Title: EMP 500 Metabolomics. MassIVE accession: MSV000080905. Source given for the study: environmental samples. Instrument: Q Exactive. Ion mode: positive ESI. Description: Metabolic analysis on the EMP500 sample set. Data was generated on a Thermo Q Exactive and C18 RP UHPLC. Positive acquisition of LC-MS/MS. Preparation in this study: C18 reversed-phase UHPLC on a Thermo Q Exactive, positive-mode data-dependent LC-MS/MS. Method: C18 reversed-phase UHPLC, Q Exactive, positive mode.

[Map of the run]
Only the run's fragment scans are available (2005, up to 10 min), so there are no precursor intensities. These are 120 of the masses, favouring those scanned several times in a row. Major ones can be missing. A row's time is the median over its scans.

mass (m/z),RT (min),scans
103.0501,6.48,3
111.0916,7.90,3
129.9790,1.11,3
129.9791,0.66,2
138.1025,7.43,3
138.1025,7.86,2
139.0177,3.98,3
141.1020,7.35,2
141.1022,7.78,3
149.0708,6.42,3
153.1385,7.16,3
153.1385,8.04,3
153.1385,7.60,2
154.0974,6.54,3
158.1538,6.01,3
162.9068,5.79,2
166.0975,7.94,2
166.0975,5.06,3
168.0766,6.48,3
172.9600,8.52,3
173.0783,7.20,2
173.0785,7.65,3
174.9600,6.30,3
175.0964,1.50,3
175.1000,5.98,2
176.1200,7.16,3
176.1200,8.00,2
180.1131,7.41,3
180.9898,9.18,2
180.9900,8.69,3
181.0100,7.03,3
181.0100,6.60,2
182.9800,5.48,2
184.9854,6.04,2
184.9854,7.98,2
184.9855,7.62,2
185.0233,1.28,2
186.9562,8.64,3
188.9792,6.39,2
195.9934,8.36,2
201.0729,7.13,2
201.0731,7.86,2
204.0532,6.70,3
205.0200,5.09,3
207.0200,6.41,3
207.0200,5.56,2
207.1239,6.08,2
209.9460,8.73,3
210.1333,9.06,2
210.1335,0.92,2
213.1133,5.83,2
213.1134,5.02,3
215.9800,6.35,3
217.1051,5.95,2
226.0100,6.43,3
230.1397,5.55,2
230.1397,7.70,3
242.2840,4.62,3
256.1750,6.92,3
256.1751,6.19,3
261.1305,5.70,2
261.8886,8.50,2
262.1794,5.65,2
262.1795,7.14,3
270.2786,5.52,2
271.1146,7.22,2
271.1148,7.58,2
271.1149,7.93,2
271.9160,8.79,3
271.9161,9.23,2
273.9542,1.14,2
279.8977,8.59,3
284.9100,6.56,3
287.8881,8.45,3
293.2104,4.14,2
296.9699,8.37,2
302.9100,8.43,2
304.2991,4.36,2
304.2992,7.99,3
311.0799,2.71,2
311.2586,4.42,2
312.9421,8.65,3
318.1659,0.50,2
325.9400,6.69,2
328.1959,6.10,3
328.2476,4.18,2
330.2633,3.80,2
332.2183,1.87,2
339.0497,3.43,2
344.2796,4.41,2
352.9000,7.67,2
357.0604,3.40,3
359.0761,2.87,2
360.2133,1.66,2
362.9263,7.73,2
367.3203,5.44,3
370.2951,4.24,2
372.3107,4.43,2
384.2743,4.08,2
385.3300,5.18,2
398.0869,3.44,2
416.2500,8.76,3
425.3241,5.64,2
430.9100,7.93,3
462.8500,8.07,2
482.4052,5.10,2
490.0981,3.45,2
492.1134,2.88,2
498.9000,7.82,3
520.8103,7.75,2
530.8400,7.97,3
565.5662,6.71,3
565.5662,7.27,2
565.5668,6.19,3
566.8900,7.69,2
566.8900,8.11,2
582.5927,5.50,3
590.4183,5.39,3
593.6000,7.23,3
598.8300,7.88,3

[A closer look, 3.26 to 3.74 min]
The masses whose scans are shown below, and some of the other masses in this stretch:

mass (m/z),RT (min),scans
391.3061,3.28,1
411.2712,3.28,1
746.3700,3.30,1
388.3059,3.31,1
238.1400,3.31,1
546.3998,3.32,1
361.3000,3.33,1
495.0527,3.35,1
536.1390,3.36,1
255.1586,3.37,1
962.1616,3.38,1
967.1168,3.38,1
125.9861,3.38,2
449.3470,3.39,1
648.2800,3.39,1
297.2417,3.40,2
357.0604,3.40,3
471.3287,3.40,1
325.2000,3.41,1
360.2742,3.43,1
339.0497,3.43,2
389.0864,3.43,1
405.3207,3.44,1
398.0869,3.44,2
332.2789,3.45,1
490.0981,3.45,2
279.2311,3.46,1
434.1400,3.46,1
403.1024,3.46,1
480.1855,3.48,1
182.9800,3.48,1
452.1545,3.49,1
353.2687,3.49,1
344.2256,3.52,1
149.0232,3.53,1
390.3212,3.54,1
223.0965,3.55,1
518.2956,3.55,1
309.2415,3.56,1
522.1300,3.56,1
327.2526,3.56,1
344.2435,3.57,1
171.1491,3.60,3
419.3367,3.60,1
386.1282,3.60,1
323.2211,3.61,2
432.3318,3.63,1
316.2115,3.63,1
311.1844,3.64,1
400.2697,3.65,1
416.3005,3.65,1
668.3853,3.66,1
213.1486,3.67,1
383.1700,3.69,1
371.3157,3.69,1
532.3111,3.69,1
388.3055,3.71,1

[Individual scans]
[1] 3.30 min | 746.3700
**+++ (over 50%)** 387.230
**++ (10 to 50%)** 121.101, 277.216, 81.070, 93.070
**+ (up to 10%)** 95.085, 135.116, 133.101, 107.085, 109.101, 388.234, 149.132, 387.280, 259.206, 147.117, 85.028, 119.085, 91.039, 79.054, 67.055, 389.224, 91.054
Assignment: Fragments with one fitting formula: 135.116 C10H15+, 133.101 C10H13+, 121.101 C9H13+, 95.085 C7H11+, 93.070 C7H9+, 81.070 C6H9+. Candidate ion formulas, none certain: C34H56N3O15+, score 0.23.

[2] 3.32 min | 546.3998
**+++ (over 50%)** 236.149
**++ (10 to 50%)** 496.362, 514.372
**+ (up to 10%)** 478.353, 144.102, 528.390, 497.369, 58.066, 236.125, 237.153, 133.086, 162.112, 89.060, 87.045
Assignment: Formula C29H55NO8 ([M+H]+), rings plus double bonds: 3. No structure assigned.
Annotated peaks:
- 528.390 = C29H54NO7+ loss of H2O
- 514.372 = C28H52NO7+ loss of CH4O
- 496.362 = C28H50NO6+
- 478.353 = C28H48NO5+
- 236.149 = C10H22NO5+
- 144.102 = C7H14NO2+
- 58.066 = C3H8N+

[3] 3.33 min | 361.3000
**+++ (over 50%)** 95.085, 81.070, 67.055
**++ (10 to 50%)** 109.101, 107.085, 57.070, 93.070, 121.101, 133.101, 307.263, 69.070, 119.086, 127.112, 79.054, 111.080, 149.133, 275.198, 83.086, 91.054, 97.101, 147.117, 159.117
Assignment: Fragments with one fitting formula: 159.117 C12H15+, 149.133 C11H17+, 147.117 C11H15+, 133.101 C10H13+, 127.112 C8H15O+, 121.101 C9H13+, 119.086 C9H11+, 111.080 C7H11O+, 109.101 C8H13+, 107.085 C8H11+, 97.101 C7H13+, 95.085 C7H11+, 93.070 C7H9+, 91.054 C7H7+, 83.086 C6H11+, 81.070 C6H9+, 79.054 C6H7+, 69.070 C5H9+, 67.055 C5H7+, 57.070 C4H9+.

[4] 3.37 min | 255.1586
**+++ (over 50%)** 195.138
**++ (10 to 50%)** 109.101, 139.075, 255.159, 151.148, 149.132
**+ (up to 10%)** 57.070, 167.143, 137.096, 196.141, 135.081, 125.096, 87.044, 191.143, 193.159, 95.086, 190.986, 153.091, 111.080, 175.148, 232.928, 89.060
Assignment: The ion is C14H23O4+.
Annotated peaks:
- 255.159 = precursor
- 195.138 = C12H19O2+ loss of C2H4O2
- 167.143 = C11H19O+ loss of C3H4O3
- 151.148 = C11H19+
- 149.132 = C11H17+
- 139.075 = C8H11O2+
- 137.096 = C9H13O+
- 135.081 = C9H11O+
- 125.096 = C8H13O+
- 109.101 = C8H13+
- 87.044 = C4H7O2+
- 57.070 = C4H9+

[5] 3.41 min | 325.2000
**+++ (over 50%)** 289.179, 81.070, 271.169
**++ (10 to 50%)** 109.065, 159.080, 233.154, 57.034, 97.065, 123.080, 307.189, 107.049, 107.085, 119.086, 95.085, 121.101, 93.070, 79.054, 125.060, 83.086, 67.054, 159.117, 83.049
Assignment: The ion is C18H29O5+.
Annotated peaks:
- 307.189 = C18H27O4+ loss of H2O
- 289.179 = C18H25O3+ loss of 2 H2O
- 271.169 = C18H23O2+ loss of 3 H2O
- 233.154 = C15H21O2+ loss of C3H8O3
- 159.117 = C12H15+
- 159.080 = C11H11O+
- 125.060 = C7H9O2+
- 123.080 = C8H11O+
- 121.101 = C9H13+
- 119.086 = C9H11+
- 109.065 = C7H9O+
- 107.085 = C8H11+
- 107.049 = C7H7O+
- 97.065 = C6H9O+
- 95.085 = C7H11+
- 93.070 = C7H9+
- 83.086 = C6H11+
- 83.049 = C5H7O+
- 81.070 = C6H9+
- 79.054 = C6H7+
- 67.054 = C5H7+
- 57.034 = C3H5O+

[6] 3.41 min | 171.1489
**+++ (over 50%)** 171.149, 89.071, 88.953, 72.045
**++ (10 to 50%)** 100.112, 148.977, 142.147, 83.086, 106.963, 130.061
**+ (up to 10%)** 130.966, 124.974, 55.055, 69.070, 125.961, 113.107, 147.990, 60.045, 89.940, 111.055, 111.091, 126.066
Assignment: Likely formula C9H18N2O ([M+H]+, ion C9H19N2O+).
Candidates for C9H18N2O [M+H]+, with the chance of each:
- 3-Cyclohexyl-1,1-dimethylurea, CN(C)C(=O)NC1CCCCC1, p=0.33
- 1-Cyclohexyl-3-ethylurea, CCNC(=O)NC1CCCCC1, p=0.04
- other, p=0.63
Annotated peaks:
- 171.149 = precursor
- 100.112 = C6H14N+ loss of C3H5NO
- 89.071 = C3H9N2O+ loss of C6H10
- 83.086 = C6H11+ loss of C3H8N2O
- 72.045 = C3H6NO+ loss of C6H13N
- 69.070 = C5H9+
- 55.055 = C4H7+

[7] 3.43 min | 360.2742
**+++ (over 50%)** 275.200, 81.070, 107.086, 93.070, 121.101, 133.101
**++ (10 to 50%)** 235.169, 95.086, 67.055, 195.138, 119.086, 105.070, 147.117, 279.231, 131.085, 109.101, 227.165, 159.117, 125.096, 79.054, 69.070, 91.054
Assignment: Likely formula C19H34O5 ([M+NH4]+, ion C19H38NO5+).
Annotated peaks:
- 279.231 = C18H31O2+
- 275.200 = C18H27O2+
- 227.165 = C13H23O3+
- 195.138 = C12H19O2+
- 159.117 = C12H15+
- 147.117 = C11H15+
- 133.101 = C10H13+
- 131.085 = C10H11+
- 125.096 = C8H13O+
- 121.101 = C9H13+
- 119.086 = C9H11+
- 109.101 = C8H13+
- 107.086 = C8H11+
- 105.070 = C8H9+
- 95.086 = C7H11+
- 93.070 = C7H9+
- 91.054 = C7H7+
- 81.070 = C6H9+
- 79.054 = C6H7+
- 69.070 = C5H9+
- 67.055 = C5H7+

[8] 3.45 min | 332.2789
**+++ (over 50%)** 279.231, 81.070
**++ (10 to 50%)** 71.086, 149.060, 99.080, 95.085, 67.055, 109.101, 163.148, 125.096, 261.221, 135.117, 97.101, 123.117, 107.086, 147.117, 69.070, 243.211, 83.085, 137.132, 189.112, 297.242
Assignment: Likely formula C18H34O4 ([M+NH4]+, ion C18H38NO4+).
Annotated peaks:
- 297.242 = C18H33O3+ loss of H2O + NH3
- 279.231 = C18H31O2+ loss of 2 H2O + NH3
- 261.221 = C18H29O+
- 243.211 = C18H27+
- 189.112 = C9H17O4+
- 163.148 = C12H19+
- 147.117 = C11H15+
- 137.132 = C10H17+
- 135.117 = C10H15+
- 125.096 = C8H13O+
- 123.117 = C9H15+
- 109.101 = C8H13+
- 107.086 = C8H11+
- 99.080 = C6H11O+
- 97.101 = C7H13+
- 95.085 = C7H11+
- 83.085 = C6H11+
- 81.070 = C6H9+
- 71.086 = C5H11+
- 69.070 = C5H9+
- 67.055 = C5H7+

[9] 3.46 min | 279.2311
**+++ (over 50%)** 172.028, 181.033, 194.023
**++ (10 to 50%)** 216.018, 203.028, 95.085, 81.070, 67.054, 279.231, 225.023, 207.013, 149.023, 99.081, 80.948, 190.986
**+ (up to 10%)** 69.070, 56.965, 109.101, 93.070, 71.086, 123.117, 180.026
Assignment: Ion formula probably C18H31O2+. Much of the strong signal is not assigned to this ion.

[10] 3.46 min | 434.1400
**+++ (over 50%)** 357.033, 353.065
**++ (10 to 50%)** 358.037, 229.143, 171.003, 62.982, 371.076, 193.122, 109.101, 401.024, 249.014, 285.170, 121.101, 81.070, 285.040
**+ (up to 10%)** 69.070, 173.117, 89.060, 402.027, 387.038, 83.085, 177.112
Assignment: Fragments with one fitting formula: 173.117 C9H17O3+, 121.101 C9H13+, 109.101 C8H13+, 89.060 C4H9O2+, 83.085 C6H11+, 81.070 C6H9+, 69.070 C5H9+.

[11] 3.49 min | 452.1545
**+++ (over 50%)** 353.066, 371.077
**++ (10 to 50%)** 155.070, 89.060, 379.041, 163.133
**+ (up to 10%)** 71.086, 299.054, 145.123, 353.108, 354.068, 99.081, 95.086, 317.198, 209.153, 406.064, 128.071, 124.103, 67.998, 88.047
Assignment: Ion formula probably C21H26NO10+.
Annotated peaks:
- 371.077 = C19H15O8+
- 353.066 = C19H13O7+
- 163.133 = C8H19O3+
- 155.070 = C8H11O3+
- 145.123 = C8H17O2+
- 99.081 = C6H11O+
- 95.086 = C7H11+
- 89.060 = C4H9O2+
- 71.086 = C5H11+

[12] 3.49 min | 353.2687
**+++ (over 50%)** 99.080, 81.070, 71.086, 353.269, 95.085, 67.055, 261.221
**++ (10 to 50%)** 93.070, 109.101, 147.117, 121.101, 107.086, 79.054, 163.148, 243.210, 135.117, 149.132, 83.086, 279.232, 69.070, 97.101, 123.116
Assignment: The ion is C21H37O4+.
Annotated peaks:
- 353.269 = precursor
- 279.232 = C18H31O2+ loss of C3H6O2
- 261.221 = C18H29O+ loss of C3H8O3
- 243.210 = C18H27+
- 163.148 = C12H19+
- 149.132 = C11H17+
- 147.117 = C11H15+
- 135.117 = C10H15+
- 123.116 = C9H15+
- 121.101 = C9H13+
- 109.101 = C8H13+
- 107.086 = C8H11+
- 99.080 = C6H11O+
- 97.101 = C7H13+
- 95.085 = C7H11+
- 93.070 = C7H9+
- 83.086 = C6H11+
- 81.070 = C6H9+
- 79.054 = C6H7+
- 71.086 = C5H11+
- 69.070 = C5H9+
- 67.055 = C5H7+

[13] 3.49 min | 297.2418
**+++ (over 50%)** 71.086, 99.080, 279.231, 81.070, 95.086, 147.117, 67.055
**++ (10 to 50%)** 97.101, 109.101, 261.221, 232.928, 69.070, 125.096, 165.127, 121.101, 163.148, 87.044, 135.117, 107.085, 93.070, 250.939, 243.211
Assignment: Appears at about the same time as scan 8, and together they fit one molecule, C18H34O4, as [M+NH4]+ there and [M+H-H2O]+ here. So this ion is probably C18H33O3+.
Annotated peaks:
- 279.231 = C18H31O2+ loss of H2O
- 261.221 = C18H29O+ loss of 2 H2O
- 243.211 = C18H27+ loss of 3 H2O
- 165.127 = C11H17O+
- 163.148 = C12H19+
- 147.117 = C11H15+
- 135.117 = C10H15+
- 125.096 = C8H13O+
- 121.101 = C9H13+
- 109.101 = C8H13+
- 107.085 = C8H11+
- 99.080 = C6H11O+
- 97.101 = C7H13+
- 95.086 = C7H11+
- 93.070 = C7H9+
- 87.044 = C4H7O2+
- 81.070 = C6H9+
- 71.086 = C5H11+
- 69.070 = C5H9+
- 67.055 = C5H7+

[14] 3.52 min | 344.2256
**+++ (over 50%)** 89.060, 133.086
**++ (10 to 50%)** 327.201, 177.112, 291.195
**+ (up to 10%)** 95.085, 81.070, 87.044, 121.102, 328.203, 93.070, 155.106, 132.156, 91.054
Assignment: [M+NH4]+ of C14H30O8: heptaethylene glycol, OCCOCCOCCOCCOCCOCCOCCO.
Candidates for C14H30O8 [M+NH4]+, with the chance of each:
- heptaethylene glycol, OCCOCCOCCOCCOCCOCCOCCO, p=0.94
- other, p=0.06
Annotated peaks:
- 327.201 = C14H31O8+ loss of NH3
- 177.112 = C8H17O4+
- 133.086 = C6H13O3+
- 95.085 = C7H11+
- 89.060 = C4H9O2+
- 81.070 = C6H9+

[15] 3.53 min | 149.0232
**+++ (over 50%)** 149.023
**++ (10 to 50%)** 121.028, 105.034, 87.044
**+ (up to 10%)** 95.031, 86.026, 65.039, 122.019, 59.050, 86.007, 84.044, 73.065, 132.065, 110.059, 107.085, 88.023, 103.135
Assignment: The ion is C8H5O3+. May be an in-source fragment.
Annotated peaks:
- 149.023 = precursor
- 121.028 = C7H5O2+ loss of CO
- 105.034 = C7H5O+ loss of CO2
- 65.039 = C5H5+ loss of C3O3

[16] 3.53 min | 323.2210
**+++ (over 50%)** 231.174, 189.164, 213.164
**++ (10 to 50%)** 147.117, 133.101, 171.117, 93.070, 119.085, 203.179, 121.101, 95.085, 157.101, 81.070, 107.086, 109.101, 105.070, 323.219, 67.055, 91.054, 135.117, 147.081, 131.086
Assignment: The ion is C19H31O4+.
Annotated peaks:
- 323.219 = precursor
- 231.174 = C16H23O+ loss of C3H8O3
- 213.164 = C16H21+
- 203.179 = C15H23+
- 189.164 = C14H21+
- 171.117 = C13H15+
- 157.101 = C12H13+
- 147.117 = C11H15+
- 147.081 = C10H11O+
- 135.117 = C10H15+
- 133.101 = C10H13+
- 131.086 = C10H11+
- 121.101 = C9H13+
- 119.085 = C9H11+
- 109.101 = C8H13+
- 107.086 = C8H11+
- 105.070 = C8H9+
- 95.085 = C7H11+
- 93.070 = C7H9+
- 91.054 = C7H7+
- 81.070 = C6H9+
- 67.055 = C5H7+

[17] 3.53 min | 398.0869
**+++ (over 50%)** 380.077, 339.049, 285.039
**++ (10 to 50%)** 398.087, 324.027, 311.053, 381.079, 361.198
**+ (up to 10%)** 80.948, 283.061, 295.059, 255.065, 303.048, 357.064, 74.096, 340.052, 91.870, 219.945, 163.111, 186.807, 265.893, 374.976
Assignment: The ion is C20H16NO8+.
Annotated peaks:
- 398.087 = precursor
- 380.077 = C20H14NO7+ loss of H2O
- 339.049 = C18H11O7+ loss of C2H5NO
- 295.059 = C17H11O5+
- 285.039 = C15H9O6+
- 283.061 = C16H11O5+
- 255.065 = C15H11O4+

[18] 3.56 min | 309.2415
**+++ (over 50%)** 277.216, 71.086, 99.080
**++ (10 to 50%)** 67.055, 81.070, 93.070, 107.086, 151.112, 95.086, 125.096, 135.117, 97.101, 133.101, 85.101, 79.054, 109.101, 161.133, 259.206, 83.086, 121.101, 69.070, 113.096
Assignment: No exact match. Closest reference: FA 18:3;O ([M+H]+ 295.2268), shifted by +14.0157 (+CH2). Likely C19H32O3, observed as [M+H]+. Probably one more CH2 (methylated form or homolog); the site is not known. The scaffold is a hypothesis.
Annotated peaks:
- 277.216 = C18H29O2+ loss of CH4O
- 161.133 = C12H17+
- 151.112 = C10H15O+
- 135.117 = C10H15+
- 133.101 = C10H13+
- 125.096 = C8H13O+
- 121.101 = C9H13+
- 113.096 = C7H13O+
- 109.101 = C8H13+
- 107.086 = C8H11+
- 99.080 = C6H11O+
- 97.101 = C7H13+
- 95.086 = C7H11+
- 93.070 = C7H9+
- 85.101 = C6H13+
- 83.086 = C6H11+
- 81.070 = C6H9+
- 79.054 = C6H7+
- 71.086 = C5H11+
- 69.070 = C5H9+
- 67.055 = C5H7+

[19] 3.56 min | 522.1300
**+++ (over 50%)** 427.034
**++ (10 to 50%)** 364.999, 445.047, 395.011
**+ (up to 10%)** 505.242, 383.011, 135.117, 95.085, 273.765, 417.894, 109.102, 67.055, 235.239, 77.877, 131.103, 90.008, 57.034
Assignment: Fragments with one fitting formula: 135.117 C10H15+, 109.102 C8H13+, 95.085 C7H11+, 67.055 C5H7+.

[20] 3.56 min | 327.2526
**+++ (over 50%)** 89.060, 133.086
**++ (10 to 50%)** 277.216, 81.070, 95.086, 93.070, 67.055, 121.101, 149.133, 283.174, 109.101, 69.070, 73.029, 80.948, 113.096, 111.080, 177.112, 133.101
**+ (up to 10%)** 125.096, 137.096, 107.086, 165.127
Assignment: Likely formula C19H34O4 ([M+H]+, ion C19H35O4+).
Annotated peaks:
- 277.216 = C18H29O2+
- 165.127 = C11H17O+
- 149.133 = C11H17+
- 137.096 = C9H13O+
- 133.101 = C10H13+
- 125.096 = C8H13O+
- 121.101 = C9H13+
- 113.096 = C7H13O+
- 111.080 = C7H11O+
- 109.101 = C8H13+
- 107.086 = C8H11+
- 95.086 = C7H11+
- 93.070 = C7H9+
- 81.070 = C6H9+
- 73.029 = C3H5O2+
- 69.070 = C5H9+
- 67.055 = C5H7+

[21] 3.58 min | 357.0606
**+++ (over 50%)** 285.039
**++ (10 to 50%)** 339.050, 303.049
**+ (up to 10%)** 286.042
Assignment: The ion is C18H13O8+.
Annotated peaks:
- 339.050 = C18H11O7+ loss of H2O
- 303.049 = C15H11O7+ loss of C3H2O
- 285.039 = C15H9O6+ loss of C3H4O2

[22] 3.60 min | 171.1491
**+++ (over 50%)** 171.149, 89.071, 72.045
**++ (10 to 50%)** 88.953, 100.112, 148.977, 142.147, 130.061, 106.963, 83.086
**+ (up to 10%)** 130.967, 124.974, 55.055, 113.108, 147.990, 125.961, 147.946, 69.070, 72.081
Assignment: Likely formula C9H18N2O ([M+H]+, ion C9H19N2O+).
Candidates for C9H18N2O [M+H]+, with the chance of each:
- 3-Cyclohexyl-1,1-dimethylurea, CN(C)C(=O)NC1CCCCC1, p=0.33
- 1-Cyclohexyl-3-ethylurea, CCNC(=O)NC1CCCCC1, p=0.04
- other, p=0.63
Annotated peaks:
- 171.149 = precursor
- 113.108 = C6H13N2+ loss of C3H6O
- 100.112 = C6H14N+ loss of C3H5NO
- 89.071 = C3H9N2O+ loss of C6H10
- 83.086 = C6H11+ loss of C3H8N2O
- 72.045 = C3H6NO+ loss of C6H13N
- 55.055 = C4H7+

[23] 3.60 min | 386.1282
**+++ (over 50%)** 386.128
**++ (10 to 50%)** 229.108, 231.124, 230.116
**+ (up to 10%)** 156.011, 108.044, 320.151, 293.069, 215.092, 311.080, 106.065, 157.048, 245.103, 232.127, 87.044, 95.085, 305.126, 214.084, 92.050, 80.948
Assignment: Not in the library, but it fragments like Sulfapyrazole (Cc1cc(NS(=O)(=O)c2ccc(N)cc2)n(-c2ccccc2)n1) offset by +57.0215 = +C2H3NO. Likely C18H19N5O3S, observed as [M+H]+. The formula is firmer than the structure.
Annotated peaks:
- 386.128 = precursor
- 293.069 = C12H13N4O3S+ loss of C6H7N
- 231.124 = C12H15N4O+
- 230.116 = C12H14N4O+•
- 229.108 = C12H13N4O+
- 215.092 = C11H11N4O+
- 156.011 = C6H6NO2S+
- 108.044 = C6H6NO+
- 106.065 = C7H8N+
- 92.050 = C6H6N+

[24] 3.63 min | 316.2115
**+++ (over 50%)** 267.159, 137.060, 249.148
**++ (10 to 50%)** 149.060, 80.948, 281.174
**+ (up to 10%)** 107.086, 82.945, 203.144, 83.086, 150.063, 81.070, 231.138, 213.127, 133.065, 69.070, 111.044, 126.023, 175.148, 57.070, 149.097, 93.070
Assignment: Likely formula C16H26O5 ([M+NH4]+, ion C16H30NO5+).
Candidates for C16H26O5 [M+NH4]+, with the chance of each:
- 9-(2-methoxy-3,4-dimethyl-5-oxofuran-2-yl)nonanoic acid, COC1(CCCCCCCCC(=O)O)OC(=O)C(C)=C1C (in silico), p=0.10
- other, p=0.90
Annotated peaks:
- 281.174 = C16H25O4+ loss of H2O + NH3
- 267.159 = C15H23O4+
- 249.148 = C15H21O3+
- 231.138 = C15H19O2+
- 213.127 = C15H17O+
- 203.144 = C14H19O+
- 175.148 = C13H19+
- 149.097 = C10H13O+
- 149.060 = C9H9O2+
- 137.060 = C8H9O2+
- 133.065 = C9H9O+
- 111.044 = C6H7O2+
- 107.086 = C8H11+
- 93.070 = C7H9+
- 83.086 = C6H11+
- 81.070 = C6H9+
- 69.070 = C5H9+
- 57.070 = C4H9+

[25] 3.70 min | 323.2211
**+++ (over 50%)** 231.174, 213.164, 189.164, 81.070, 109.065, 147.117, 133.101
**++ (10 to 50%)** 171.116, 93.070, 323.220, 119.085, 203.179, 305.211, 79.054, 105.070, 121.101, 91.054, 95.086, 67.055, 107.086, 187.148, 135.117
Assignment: The ion is C19H31O4+.
Annotated peaks:
- 323.220 = precursor
- 305.211 = C19H29O3+ loss of H2O
- 231.174 = C16H23O+ loss of C3H8O3
- 213.164 = C16H21+
- 203.179 = C15H23+
- 189.164 = C14H21+
- 187.148 = C14H19+
- 171.116 = C13H15+
- 147.117 = C11H15+
- 135.117 = C10H15+
- 133.101 = C10H13+
- 121.101 = C9H13+
- 119.085 = C9H11+
- 109.065 = C7H9O+
- 107.086 = C8H11+
- 105.070 = C8H9+
- 95.086 = C7H11+
- 93.070 = C7H9+
- 91.054 = C7H7+
- 81.070 = C6H9+
- 79.054 = C6H7+
- 67.055 = C5H7+

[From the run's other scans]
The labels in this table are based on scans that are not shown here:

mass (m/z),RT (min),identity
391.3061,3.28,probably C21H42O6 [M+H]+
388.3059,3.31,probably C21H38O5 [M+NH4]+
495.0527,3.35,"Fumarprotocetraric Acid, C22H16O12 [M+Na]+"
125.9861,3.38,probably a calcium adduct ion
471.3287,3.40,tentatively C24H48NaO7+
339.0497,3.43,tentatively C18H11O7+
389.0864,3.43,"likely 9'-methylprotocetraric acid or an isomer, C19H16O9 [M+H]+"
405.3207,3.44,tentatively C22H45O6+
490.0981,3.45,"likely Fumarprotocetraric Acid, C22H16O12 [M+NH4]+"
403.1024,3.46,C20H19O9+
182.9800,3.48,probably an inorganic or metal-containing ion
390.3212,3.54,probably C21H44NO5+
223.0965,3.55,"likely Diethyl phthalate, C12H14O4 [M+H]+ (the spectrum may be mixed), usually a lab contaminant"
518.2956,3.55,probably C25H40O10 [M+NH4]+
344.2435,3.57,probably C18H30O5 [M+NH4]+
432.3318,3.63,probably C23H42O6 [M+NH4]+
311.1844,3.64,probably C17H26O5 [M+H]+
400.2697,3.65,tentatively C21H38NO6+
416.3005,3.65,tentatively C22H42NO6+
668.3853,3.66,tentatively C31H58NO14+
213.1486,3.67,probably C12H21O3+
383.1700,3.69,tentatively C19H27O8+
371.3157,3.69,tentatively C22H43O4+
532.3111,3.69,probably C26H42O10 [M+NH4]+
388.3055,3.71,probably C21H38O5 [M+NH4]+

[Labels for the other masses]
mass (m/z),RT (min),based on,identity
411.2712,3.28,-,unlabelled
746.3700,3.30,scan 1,unlabelled
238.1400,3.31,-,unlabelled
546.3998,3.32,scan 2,probably C29H55NO8 [M+H]+
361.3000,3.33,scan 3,unlabelled
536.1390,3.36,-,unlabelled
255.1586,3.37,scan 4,C14H23O4+
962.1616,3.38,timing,probably [2M+NH4]+ of the molecule that gives 490.0981 (likely Fumarprotocetraric Acid)
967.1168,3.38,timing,probably [2M+Na]+ of the molecule that gives 495.0527 (Fumarprotocetraric Acid)
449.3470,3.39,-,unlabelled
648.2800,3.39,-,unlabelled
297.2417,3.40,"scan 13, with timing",probably [M+H-H2O]+ of the molecule that gives 332.2789 (C18H34O4)
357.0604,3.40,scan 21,C18H13O8+
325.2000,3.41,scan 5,C18H29O5+
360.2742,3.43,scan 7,probably C19H34O5 [M+NH4]+
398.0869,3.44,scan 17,C20H16NO8+
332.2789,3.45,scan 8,probably C18H34O4 [M+NH4]+
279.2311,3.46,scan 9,tentatively C18H31O2+ (the spectrum may be mixed)
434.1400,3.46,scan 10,unlabelled
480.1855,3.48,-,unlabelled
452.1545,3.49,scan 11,tentatively C21H26NO10+
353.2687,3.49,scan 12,C21H37O4+
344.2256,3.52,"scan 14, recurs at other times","heptaethylene glycol, C14H30O8 [M+NH4]+, usually a lab contaminant (perhaps background, or a peak's tail)"
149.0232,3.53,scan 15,C8H5O3+
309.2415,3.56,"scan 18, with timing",probably [M+H-H2O]+ of the molecule that gives 327.2526 (C19H34O4)
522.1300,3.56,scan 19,unlabelled
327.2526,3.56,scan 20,probably C19H34O4 [M+H]+
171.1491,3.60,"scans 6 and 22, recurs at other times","probably C9H18N2O [M+H]+ (perhaps background, or a peak's tail)"
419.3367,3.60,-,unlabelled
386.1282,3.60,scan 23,probably C18H19N5O3S [M+H]+
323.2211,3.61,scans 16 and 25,C19H31O4+
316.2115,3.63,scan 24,probably C16H26O5 [M+NH4]+

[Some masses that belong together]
- At 3.35 min, 2 masses probably come from one molecule, Fumarprotocetraric Acid (C22H16O12): 495.0527 [M+Na]+ and 967.1168 [2M+Na]+.
- At 3.45 min, 2 masses probably come from one molecule, C18H34O4: 332.2789 [M+NH4]+ and 297.2417 [M+H-H2O]+.
- At 3.45 min, 2 masses probably come from one molecule, likely Fumarprotocetraric Acid (C22H16O12): 490.0981 [M+NH4]+ and 962.1616 [2M+NH4]+.
- At 3.56 min, 2 masses probably come from one molecule, C19H34O4: 327.2526 [M+H]+ and 309.2415 [M+H-H2O]+.